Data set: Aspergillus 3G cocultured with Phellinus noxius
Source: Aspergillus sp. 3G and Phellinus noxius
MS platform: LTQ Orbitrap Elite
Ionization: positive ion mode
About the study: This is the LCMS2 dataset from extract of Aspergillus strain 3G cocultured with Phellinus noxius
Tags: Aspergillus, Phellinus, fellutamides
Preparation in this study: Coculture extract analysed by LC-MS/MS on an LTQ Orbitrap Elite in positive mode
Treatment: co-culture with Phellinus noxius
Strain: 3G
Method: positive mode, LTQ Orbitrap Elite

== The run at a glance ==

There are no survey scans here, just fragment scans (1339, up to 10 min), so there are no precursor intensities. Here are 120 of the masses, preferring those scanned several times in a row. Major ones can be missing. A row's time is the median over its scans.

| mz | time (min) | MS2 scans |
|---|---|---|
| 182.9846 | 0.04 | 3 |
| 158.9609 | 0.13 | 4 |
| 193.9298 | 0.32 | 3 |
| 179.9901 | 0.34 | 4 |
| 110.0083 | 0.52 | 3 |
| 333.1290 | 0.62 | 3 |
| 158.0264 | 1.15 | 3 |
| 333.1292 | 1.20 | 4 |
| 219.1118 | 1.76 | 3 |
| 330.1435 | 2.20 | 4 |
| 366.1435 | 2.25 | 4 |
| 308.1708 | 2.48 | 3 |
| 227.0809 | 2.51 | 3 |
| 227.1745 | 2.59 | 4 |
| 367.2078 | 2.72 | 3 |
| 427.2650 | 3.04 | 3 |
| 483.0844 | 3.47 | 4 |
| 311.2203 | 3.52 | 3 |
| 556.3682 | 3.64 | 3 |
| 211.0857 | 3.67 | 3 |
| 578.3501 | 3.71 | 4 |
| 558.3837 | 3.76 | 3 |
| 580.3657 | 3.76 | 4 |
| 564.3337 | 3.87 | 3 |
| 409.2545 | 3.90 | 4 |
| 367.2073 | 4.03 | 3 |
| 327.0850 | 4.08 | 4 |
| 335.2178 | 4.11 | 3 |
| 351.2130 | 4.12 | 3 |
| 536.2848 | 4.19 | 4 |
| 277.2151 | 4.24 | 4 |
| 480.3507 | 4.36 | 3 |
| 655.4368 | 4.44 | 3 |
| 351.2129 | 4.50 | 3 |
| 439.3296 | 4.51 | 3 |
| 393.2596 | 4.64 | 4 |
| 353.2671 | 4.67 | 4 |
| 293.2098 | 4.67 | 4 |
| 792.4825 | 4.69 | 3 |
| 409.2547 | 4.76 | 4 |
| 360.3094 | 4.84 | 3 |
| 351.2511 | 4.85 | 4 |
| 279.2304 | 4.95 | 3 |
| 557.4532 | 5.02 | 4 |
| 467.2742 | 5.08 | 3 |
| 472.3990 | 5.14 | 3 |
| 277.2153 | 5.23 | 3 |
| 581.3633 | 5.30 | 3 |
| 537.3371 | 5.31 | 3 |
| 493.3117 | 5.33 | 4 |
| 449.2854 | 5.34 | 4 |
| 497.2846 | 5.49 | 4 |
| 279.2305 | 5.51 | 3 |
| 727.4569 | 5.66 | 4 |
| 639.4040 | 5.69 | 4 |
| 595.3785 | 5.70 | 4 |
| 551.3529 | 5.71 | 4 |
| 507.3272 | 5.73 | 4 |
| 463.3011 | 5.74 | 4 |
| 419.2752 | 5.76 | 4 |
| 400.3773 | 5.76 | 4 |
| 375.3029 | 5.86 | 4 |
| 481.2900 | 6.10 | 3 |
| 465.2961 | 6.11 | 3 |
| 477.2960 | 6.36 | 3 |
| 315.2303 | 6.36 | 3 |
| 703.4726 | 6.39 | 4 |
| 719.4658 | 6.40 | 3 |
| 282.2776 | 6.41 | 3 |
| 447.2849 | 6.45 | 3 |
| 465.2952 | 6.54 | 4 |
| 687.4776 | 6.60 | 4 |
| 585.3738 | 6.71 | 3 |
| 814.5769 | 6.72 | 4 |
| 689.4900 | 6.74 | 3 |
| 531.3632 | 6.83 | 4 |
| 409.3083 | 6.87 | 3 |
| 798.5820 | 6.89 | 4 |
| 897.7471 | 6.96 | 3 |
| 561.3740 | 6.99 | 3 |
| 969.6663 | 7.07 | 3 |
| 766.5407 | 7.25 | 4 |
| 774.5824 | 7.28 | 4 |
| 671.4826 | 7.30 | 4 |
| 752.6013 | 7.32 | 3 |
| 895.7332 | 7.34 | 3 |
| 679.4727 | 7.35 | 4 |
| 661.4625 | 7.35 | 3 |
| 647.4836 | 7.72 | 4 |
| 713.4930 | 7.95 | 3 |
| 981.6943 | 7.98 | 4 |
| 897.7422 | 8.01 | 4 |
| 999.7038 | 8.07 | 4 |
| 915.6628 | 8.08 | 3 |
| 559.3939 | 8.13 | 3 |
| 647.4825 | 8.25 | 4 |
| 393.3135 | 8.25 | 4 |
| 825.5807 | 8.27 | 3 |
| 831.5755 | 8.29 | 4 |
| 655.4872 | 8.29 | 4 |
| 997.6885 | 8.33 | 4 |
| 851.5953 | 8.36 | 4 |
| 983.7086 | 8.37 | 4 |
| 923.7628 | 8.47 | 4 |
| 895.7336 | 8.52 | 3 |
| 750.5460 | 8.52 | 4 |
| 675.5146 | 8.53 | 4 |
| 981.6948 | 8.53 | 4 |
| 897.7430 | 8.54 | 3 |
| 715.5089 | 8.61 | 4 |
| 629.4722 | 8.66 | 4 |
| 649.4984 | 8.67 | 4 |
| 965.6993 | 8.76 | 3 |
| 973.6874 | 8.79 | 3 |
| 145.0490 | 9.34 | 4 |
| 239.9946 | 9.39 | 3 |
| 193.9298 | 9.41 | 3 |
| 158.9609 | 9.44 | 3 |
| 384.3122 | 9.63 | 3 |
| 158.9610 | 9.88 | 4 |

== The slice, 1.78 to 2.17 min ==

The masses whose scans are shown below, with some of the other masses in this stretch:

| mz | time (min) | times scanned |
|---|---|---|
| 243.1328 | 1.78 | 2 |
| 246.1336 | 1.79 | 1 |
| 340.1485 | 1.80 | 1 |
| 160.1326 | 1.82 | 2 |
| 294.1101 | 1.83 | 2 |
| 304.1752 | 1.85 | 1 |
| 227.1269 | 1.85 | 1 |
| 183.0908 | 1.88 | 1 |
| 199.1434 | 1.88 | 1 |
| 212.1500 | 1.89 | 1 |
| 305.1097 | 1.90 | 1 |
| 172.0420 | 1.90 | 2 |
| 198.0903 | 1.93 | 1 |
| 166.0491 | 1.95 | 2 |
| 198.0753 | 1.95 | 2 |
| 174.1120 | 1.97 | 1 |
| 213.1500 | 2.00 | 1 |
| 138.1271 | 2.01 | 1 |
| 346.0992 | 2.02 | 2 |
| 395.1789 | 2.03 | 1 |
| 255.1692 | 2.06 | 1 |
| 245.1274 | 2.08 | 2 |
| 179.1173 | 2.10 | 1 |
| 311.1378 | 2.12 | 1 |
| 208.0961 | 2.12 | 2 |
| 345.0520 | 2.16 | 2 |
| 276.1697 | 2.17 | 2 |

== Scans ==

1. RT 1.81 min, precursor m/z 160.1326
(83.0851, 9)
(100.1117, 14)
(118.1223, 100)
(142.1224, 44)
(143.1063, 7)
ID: Ion formula C8H18NO2+; adduct and structure open. Confidence 1.00.
Peak assignments: 143.1063 = C8H15O2+ (NH3 lost) | 142.1224 = C8H16NO+ (H2O lost) | 118.1223 = C6H16NO+ (C2H2O lost) | 100.1117 = C6H14N+ (C2H4O2 lost) | 83.0851 = C6H11+ (C2H7NO2 lost)

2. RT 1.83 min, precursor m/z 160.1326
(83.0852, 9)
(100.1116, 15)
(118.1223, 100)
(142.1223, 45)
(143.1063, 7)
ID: Ion formula C8H18NO2+; adduct and structure open. Confidence 1.00.
Peak assignments: 143.1063 = C8H15O2+ (NH3 lost) | 142.1223 = C8H16NO+ (H2O lost) | 118.1223 = C6H16NO+ (C2H2O lost) | 100.1116 = C6H14N+ (C2H4O2 lost) | 83.0852 = C6H11+ (C2H7NO2 lost)

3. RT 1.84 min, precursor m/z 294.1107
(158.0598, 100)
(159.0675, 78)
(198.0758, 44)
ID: Tentative formulas, best first: C10H20N3O5S+, score 0.10.

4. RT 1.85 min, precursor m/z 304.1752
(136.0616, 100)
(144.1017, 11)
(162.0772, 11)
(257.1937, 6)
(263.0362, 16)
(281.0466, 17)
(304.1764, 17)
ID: Tentative formulas, best first: C15H22N5O2+, score 0.79. The first would be C15H21N5O2 as [M+H]+. If C15H22N5O2+: assigned product ions: 162.0772 C7H8N5+, 144.1017 C7H14NO2+, 136.0616 C5H6N5+.

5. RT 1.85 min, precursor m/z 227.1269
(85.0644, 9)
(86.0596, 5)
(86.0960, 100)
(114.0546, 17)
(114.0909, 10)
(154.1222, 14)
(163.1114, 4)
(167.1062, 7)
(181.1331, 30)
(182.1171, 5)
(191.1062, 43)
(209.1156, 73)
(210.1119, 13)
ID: Precursor loses 2 H2O to 191.1062. Low-mass fragments fit 154.1222 C9H16NO+, 86.0960 C5H12N+, 85.0644 C5H9O+.

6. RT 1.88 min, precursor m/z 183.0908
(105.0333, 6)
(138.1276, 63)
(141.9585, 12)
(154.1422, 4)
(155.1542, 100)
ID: Tentative composition C12H11N2+. The call may need more than this one scan. Some main peaks are unassigned, so the spectrum may be mixed.

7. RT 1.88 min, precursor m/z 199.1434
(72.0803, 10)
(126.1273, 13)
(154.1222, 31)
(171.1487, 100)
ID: Ion C10H19N2O2+, likely [M+H]+ of C10H18N2O2; structure open. Confidence 0.82.
Peak assignments: 171.1487 = C9H19N2O+ (CO lost) | 154.1222 = C9H16NO+ (CH3NO lost) | 126.1273 = C8H16N+ (C2H3NO2 lost) | 72.0803 = C4H10N+
Ranked candidates: 3,6-Diisopropylpiperazine-2,5-dione, CC(C)C1NC(=O)C(C(C)C)NC1=O as [M+H]+, p=48% | 3,6-diethyl-3,6-dimethylpiperazine-2,5-dione, CCC1(C)NC(=O)C(C)(CC)NC1=O as [M+H]+, p=6% | 3-propan-2-yl-6-propylpiperazine-2,5-dione, CCCC1NC(=O)C(C(C)C)NC1=O as [M+H]+, p=6% | Valylvaline, CC(C)C(N)C(=O)NC(C(=O)O)C(C)C as [M+H-H2O]+, p=3% | 3-ethyl-3-methyl-6-propan-2-ylpiperazine-2,5-dione, CCC1(C)NC(=O)C(C(C)C)NC1=O as [M+H]+, p=3% | something else, p=34%

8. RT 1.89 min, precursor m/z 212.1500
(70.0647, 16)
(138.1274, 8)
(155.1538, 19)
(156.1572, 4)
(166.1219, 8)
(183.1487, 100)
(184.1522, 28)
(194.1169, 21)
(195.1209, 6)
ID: Low-mass fragments fit 155.1538 C9H19N2+, 138.1274 C9H16N+.

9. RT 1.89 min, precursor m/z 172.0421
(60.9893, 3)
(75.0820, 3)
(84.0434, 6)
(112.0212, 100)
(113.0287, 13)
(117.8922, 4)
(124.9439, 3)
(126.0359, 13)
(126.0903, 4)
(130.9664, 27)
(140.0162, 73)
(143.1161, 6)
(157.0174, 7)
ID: Ion C7H10NO2S+, likely [M+H]+ of C7H9NO2S; structure open. Confidence 0.91.
Peak assignments: 140.0162 = C6H6NOS+ (CH4O lost) | 112.0212 = C5H6NS+ (C2H4O2 lost) | 84.0434 = C4H6NO+ (C3H4OS lost)

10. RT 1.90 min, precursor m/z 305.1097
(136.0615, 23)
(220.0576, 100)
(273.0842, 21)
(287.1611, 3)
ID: Precursor loses CH4O to 273.0842. Low-mass fragments fit 136.0615 C5H6N5+. Tentative formulas, best first: C8H22N2O8P+, score 0.18.

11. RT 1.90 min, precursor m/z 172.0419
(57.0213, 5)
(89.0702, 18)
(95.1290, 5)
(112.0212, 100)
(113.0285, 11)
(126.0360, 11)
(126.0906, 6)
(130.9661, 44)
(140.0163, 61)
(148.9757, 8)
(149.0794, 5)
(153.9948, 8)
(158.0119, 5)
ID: Ion C7H10NO2S+, likely [M+H]+ of C7H9NO2S; structure open. Confidence 0.90.
Peak assignments: 140.0163 = C6H6NOS+ (CH4O lost) | 126.0360 = C6H8NS+ (CH2O2 lost) | 112.0212 = C5H6NS+ (C2H4O2 lost)

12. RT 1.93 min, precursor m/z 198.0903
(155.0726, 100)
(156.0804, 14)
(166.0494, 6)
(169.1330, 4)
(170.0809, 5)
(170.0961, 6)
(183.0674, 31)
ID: Ion C13H12NO+, likely [M+H]+ of C13H11NO; structure open. Confidence 0.92.
Peak assignments: 183.0674 = C12H9NO+• | 170.0961 = C12H12N+ (CO lost) | 156.0804 = C11H10N+ (C2H2O lost) | 155.0726 = C11H9N+•
Ranked candidates for C13H11NO [M+H]+: 1-(4-pyridin-4-ylphenyl)ethanone, CC(=O)c1ccc(-c2ccncc2)cc1, p=15% | something else, p=85%

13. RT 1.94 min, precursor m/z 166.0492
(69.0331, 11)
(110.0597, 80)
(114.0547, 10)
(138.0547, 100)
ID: Ion formula C8H8NO3+; adduct and structure open. Confidence 0.99.
Peak assignments: 138.0547 = C7H8NO2+ (CO lost) | 110.0597 = C6H8NO+ (C2O2 lost) | 69.0331 = C4H5O+ (C4H3NO2 lost)

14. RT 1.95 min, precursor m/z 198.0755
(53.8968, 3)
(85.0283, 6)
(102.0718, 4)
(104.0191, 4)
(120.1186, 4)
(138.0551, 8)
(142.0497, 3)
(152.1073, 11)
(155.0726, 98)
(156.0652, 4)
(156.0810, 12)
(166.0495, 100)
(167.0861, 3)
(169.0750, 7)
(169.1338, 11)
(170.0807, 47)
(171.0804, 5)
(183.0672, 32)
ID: Tentative composition C9H12NO4+. Some main peaks are unassigned, so the spectrum may be mixed.

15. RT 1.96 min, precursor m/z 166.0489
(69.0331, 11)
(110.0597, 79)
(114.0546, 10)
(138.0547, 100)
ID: Ion formula C8H8NO3+; adduct and structure open. Confidence 0.99.
Peak assignments: 138.0547 = C7H8NO2+ (CO lost) | 110.0597 = C6H8NO+ (C2O2 lost) | 69.0331 = C4H5O+ (C4H3NO2 lost)
Ranked candidates for C8H7NO3 [M+H]+: 5-Pyridoxolactone, Cc1ncc2c(c1O)COC2=O, p=17% | 4-Pyridoxolactone, Cc1ncc2c(c1O)C(=O)OC2, p=5% | something else, p=78%

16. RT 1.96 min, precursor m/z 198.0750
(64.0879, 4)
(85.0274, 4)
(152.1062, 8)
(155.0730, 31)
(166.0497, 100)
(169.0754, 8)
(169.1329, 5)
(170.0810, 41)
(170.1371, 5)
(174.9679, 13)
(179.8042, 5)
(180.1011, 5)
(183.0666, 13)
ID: Tentative composition C9H12NO4+. Confidence 0.80.
Peak assignments: 170.0810 = C8H12NO3+ (CO lost) | 166.0497 = C8H8NO3+ (CH4O lost) | 85.0274 = C4H5O2+

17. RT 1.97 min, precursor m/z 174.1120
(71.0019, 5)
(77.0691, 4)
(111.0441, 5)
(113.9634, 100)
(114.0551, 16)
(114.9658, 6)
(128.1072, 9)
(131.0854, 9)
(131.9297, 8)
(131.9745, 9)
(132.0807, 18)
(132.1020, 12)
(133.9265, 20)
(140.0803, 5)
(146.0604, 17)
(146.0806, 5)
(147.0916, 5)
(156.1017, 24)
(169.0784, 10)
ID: Tentative composition C8H16NO3+. Some main peaks are unassigned, so the spectrum may be mixed.

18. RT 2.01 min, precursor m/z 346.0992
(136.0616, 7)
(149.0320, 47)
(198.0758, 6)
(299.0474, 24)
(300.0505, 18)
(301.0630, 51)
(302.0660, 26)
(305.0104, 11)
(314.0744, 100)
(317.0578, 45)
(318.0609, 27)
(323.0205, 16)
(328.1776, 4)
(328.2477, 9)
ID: Precursor loses CH4O to 314.0744. Low-mass fragments fit 136.0616 C5H6N5+.

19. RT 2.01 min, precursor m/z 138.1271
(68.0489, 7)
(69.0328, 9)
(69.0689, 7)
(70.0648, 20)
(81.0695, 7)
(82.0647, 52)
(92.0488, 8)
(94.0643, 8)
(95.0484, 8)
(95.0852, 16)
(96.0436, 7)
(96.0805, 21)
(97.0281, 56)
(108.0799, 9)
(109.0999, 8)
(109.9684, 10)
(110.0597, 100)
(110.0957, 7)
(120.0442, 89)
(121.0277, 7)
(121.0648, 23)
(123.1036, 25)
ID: Ion formula C9H16N+; adduct and structure open. Some main peaks are unassigned, so the spectrum may be mixed.

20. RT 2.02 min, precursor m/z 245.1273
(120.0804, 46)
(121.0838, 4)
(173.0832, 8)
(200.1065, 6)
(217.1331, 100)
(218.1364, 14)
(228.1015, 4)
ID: Ion formula C14H17N2O2+; adduct and structure open. Confidence 1.00. Likely class: Carboxylic acids and derivatives.
Peak assignments: 217.1331 = C13H17N2O+ (CO lost) | 200.1065 = C13H14NO+ (CH3NO lost) | 120.0804 = C8H10N+

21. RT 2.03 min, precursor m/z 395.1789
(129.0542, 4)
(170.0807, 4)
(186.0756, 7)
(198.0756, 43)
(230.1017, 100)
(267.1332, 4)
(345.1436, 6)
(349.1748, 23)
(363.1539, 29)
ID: Ion C19H27N2O7+, likely [M+H]+ of C19H26N2O7; structure open. Confidence 0.99. Likely class: Carboxylic acids and derivatives.
Peak assignments: 363.1539 = C18H23N2O6+ (CH4O lost) | 349.1748 = C18H25N2O5+ (CH2O2 lost) | 345.1436 = C18H21N2O5+ | 230.1017 = C10H16NO5+ | 198.0756 = C9H12NO4+ | 186.0756 = C8H12NO4+
Ranked candidates for C19H26N2O7 [M+H]+: COC(=O)CCCC(=O)NC(CCNC(Cc1ccccc1)C(=O)O)C(=O)O (in silico), p=8% | COC(=O)CCCC(=O)NC(CNC(Cc1ccccc1)C(=O)O)C(=O)OC (in silico), p=4% | something else, p=88%

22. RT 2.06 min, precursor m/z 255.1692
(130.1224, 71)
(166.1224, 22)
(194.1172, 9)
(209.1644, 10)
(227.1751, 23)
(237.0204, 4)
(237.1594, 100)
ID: Ion C13H23N2O3+, likely [M+H]+ of C13H22N2O3; structure open. Confidence 0.76. Likely class: Carboxylic acids and derivatives.
Peak assignments: 237.1594 = C13H21N2O2+ (H2O lost) | 227.1751 = C12H23N2O2+ (CO lost) | 209.1644 = C12H21N2O+ (CH2O2 lost) | 194.1172 = C11H16NO2+ (C2H7NO lost) | 166.1224 = C10H16NO+ (C3H7NO2 lost) | 130.1224 = C7H16NO+

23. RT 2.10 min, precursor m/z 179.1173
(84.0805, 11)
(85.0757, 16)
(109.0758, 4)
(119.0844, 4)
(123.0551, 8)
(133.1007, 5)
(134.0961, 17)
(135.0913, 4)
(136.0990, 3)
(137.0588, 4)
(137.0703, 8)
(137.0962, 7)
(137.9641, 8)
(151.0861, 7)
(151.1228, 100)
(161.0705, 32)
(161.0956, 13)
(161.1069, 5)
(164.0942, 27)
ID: Ion formula C10H15N2O+; adduct and structure open. Confidence 0.95.
Peak assignments: 164.0942 = C9H12N2O+• | 161.1069 = C10H13N2+ (H2O lost) | 151.1228 = C9H15N2+ (CO lost) | 151.0861 = C8H11N2O+ (C2H4 lost) | 137.0962 = C9H13O+ (CH2N2 lost) | 137.0703 = C7H9N2O+ (C3H6 lost) | 134.0961 = C9H12N+ (CH3NO lost) | 123.0551 = C6H7N2O+ (C4H8 lost) | 119.0844 = C9H11+ (CH4N2O lost) | 109.0758 = C6H9N2+ (C4H6O lost) | 85.0757 = C4H9N2+ (C6H6O lost) | 84.0805 = C5H10N+ (C5H5NO lost)

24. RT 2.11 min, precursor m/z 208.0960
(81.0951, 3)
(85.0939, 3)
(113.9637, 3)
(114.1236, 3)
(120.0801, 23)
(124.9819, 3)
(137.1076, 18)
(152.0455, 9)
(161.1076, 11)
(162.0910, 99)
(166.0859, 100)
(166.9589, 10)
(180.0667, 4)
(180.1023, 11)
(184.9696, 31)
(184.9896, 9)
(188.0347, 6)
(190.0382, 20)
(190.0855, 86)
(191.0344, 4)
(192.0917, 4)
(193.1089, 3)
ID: [M+H]+ of C11H13NO3, probably N-acetylphenylalanine, CC(=O)NC(Cc1ccccc1)C(=O)O. Confidence 0.87. Likely class: Carboxylic acids and derivatives.
Peak assignments: 190.0855 = C11H12NO2+ (H2O lost) | 180.1023 = C10H14NO2+ (CO lost) | 166.0859 = C9H12NO2+ (C2H2O lost) | 162.0910 = C10H12NO+ (CH2O2 lost) | 120.0801 = C8H10N+ phenylalanine immonium
Ranked candidates for C11H13NO3 [M+H]+: N-acetylphenylalanine, CC(=O)NC(Cc1ccccc1)C(=O)O, p=87% | something else, p=13%

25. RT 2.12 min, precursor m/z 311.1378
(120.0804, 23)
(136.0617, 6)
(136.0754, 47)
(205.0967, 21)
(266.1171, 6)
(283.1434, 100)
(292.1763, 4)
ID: Precursor loses CO to 283.1434. Tentative formulas, best first: C18H19N2O3+, score 0.89. The first would be C18H18N2O3 as [M+H]+. If C18H19N2O3+: fragment formulas: 283.1434 C17H19N2O2+, 266.1171 C17H16NO2+, 205.0967 C11H13N2O2+, 136.0754 C8H10NO+, 120.0804 C8H10N+.

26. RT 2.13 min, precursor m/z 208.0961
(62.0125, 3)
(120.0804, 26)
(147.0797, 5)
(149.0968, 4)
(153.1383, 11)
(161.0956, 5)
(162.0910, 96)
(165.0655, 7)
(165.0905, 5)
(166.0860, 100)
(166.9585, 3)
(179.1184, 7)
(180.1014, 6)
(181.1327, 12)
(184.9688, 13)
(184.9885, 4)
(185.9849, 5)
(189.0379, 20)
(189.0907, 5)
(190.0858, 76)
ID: [M+H]+ of C11H13NO3, probably N-acetylphenylalanine, CC(=O)NC(Cc1ccccc1)C(=O)O. Confidence 0.87. Likely class: Carboxylic acids and derivatives.
Peak assignments: 190.0858 = C11H12NO2+ (H2O lost) | 180.1014 = C10H14NO2+ (CO lost) | 166.0860 = C9H12NO2+ (C2H2O lost) | 165.0905 = C10H13O2+ (HNCO lost) | 162.0910 = C10H12NO+ (CH2O2 lost) | 149.0968 = C10H13O+ (CHNO2 lost) | 147.0797 = C10H11O+ (CH3NO2 lost) | 120.0804 = C8H10N+ phenylalanine immonium
Ranked candidates for C11H13NO3 [M+H]+: N-acetylphenylalanine, CC(=O)NC(Cc1ccccc1)C(=O)O, p=87% | something else, p=13%

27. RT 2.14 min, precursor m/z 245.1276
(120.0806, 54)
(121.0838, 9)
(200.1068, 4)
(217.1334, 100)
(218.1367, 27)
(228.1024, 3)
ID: [M+H]+ of C14H16N2O2: cyclo(L-Phe-D-Pro), O=C1NC(Cc2ccccc2)C(=O)N2CCCC12, or an isomer much like it. Confidence 0.95. Likely class: Carboxylic acids and derivatives.
Peak assignments: 217.1334 = C13H17N2O+ (CO lost) | 120.0806 = C8H10N+

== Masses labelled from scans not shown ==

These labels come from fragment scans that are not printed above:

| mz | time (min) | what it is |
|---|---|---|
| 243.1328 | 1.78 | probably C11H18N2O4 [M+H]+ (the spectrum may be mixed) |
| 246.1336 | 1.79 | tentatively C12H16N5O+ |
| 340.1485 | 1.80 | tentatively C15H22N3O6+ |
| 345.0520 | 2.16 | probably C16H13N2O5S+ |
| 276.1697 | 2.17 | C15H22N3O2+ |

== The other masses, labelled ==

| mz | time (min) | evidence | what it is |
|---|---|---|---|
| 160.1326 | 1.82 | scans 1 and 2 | C8H18NO2+ |
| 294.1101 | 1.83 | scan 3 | unlabelled |
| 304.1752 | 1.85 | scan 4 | unlabelled |
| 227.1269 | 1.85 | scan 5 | unlabelled |
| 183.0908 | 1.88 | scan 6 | tentatively C12H11N2+ (the spectrum may be mixed) |
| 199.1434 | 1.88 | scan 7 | probably C10H18N2O2 [M+H]+ |
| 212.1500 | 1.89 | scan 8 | unlabelled |
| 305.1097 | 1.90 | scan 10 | unlabelled |
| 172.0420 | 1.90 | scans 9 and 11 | probably C7H9NO2S [M+H]+ |
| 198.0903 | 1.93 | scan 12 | probably C13H11NO [M+H]+ |
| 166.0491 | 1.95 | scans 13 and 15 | C8H8NO3+ |
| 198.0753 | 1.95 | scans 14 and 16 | tentatively C9H12NO4+ (the spectrum may be mixed) |
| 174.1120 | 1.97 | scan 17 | tentatively C8H16NO3+ (the spectrum may be mixed) |
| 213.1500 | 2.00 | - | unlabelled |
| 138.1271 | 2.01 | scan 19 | probably C9H16N+ (the spectrum may be mixed) |
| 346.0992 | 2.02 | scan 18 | unlabelled |
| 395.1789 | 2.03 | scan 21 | probably C19H26N2O7 [M+H]+ |
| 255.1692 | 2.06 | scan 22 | probably C13H22N2O3 [M+H]+ |
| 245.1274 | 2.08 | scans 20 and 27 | cyclo(L-Phe-D-Pro) or an isomer, C14H16N2O2 [M+H]+ |
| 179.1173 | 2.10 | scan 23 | C10H15N2O+ |
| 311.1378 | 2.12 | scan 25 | unlabelled |
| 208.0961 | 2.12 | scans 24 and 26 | likely N-acetylphenylalanine, C11H13NO3 [M+H]+ |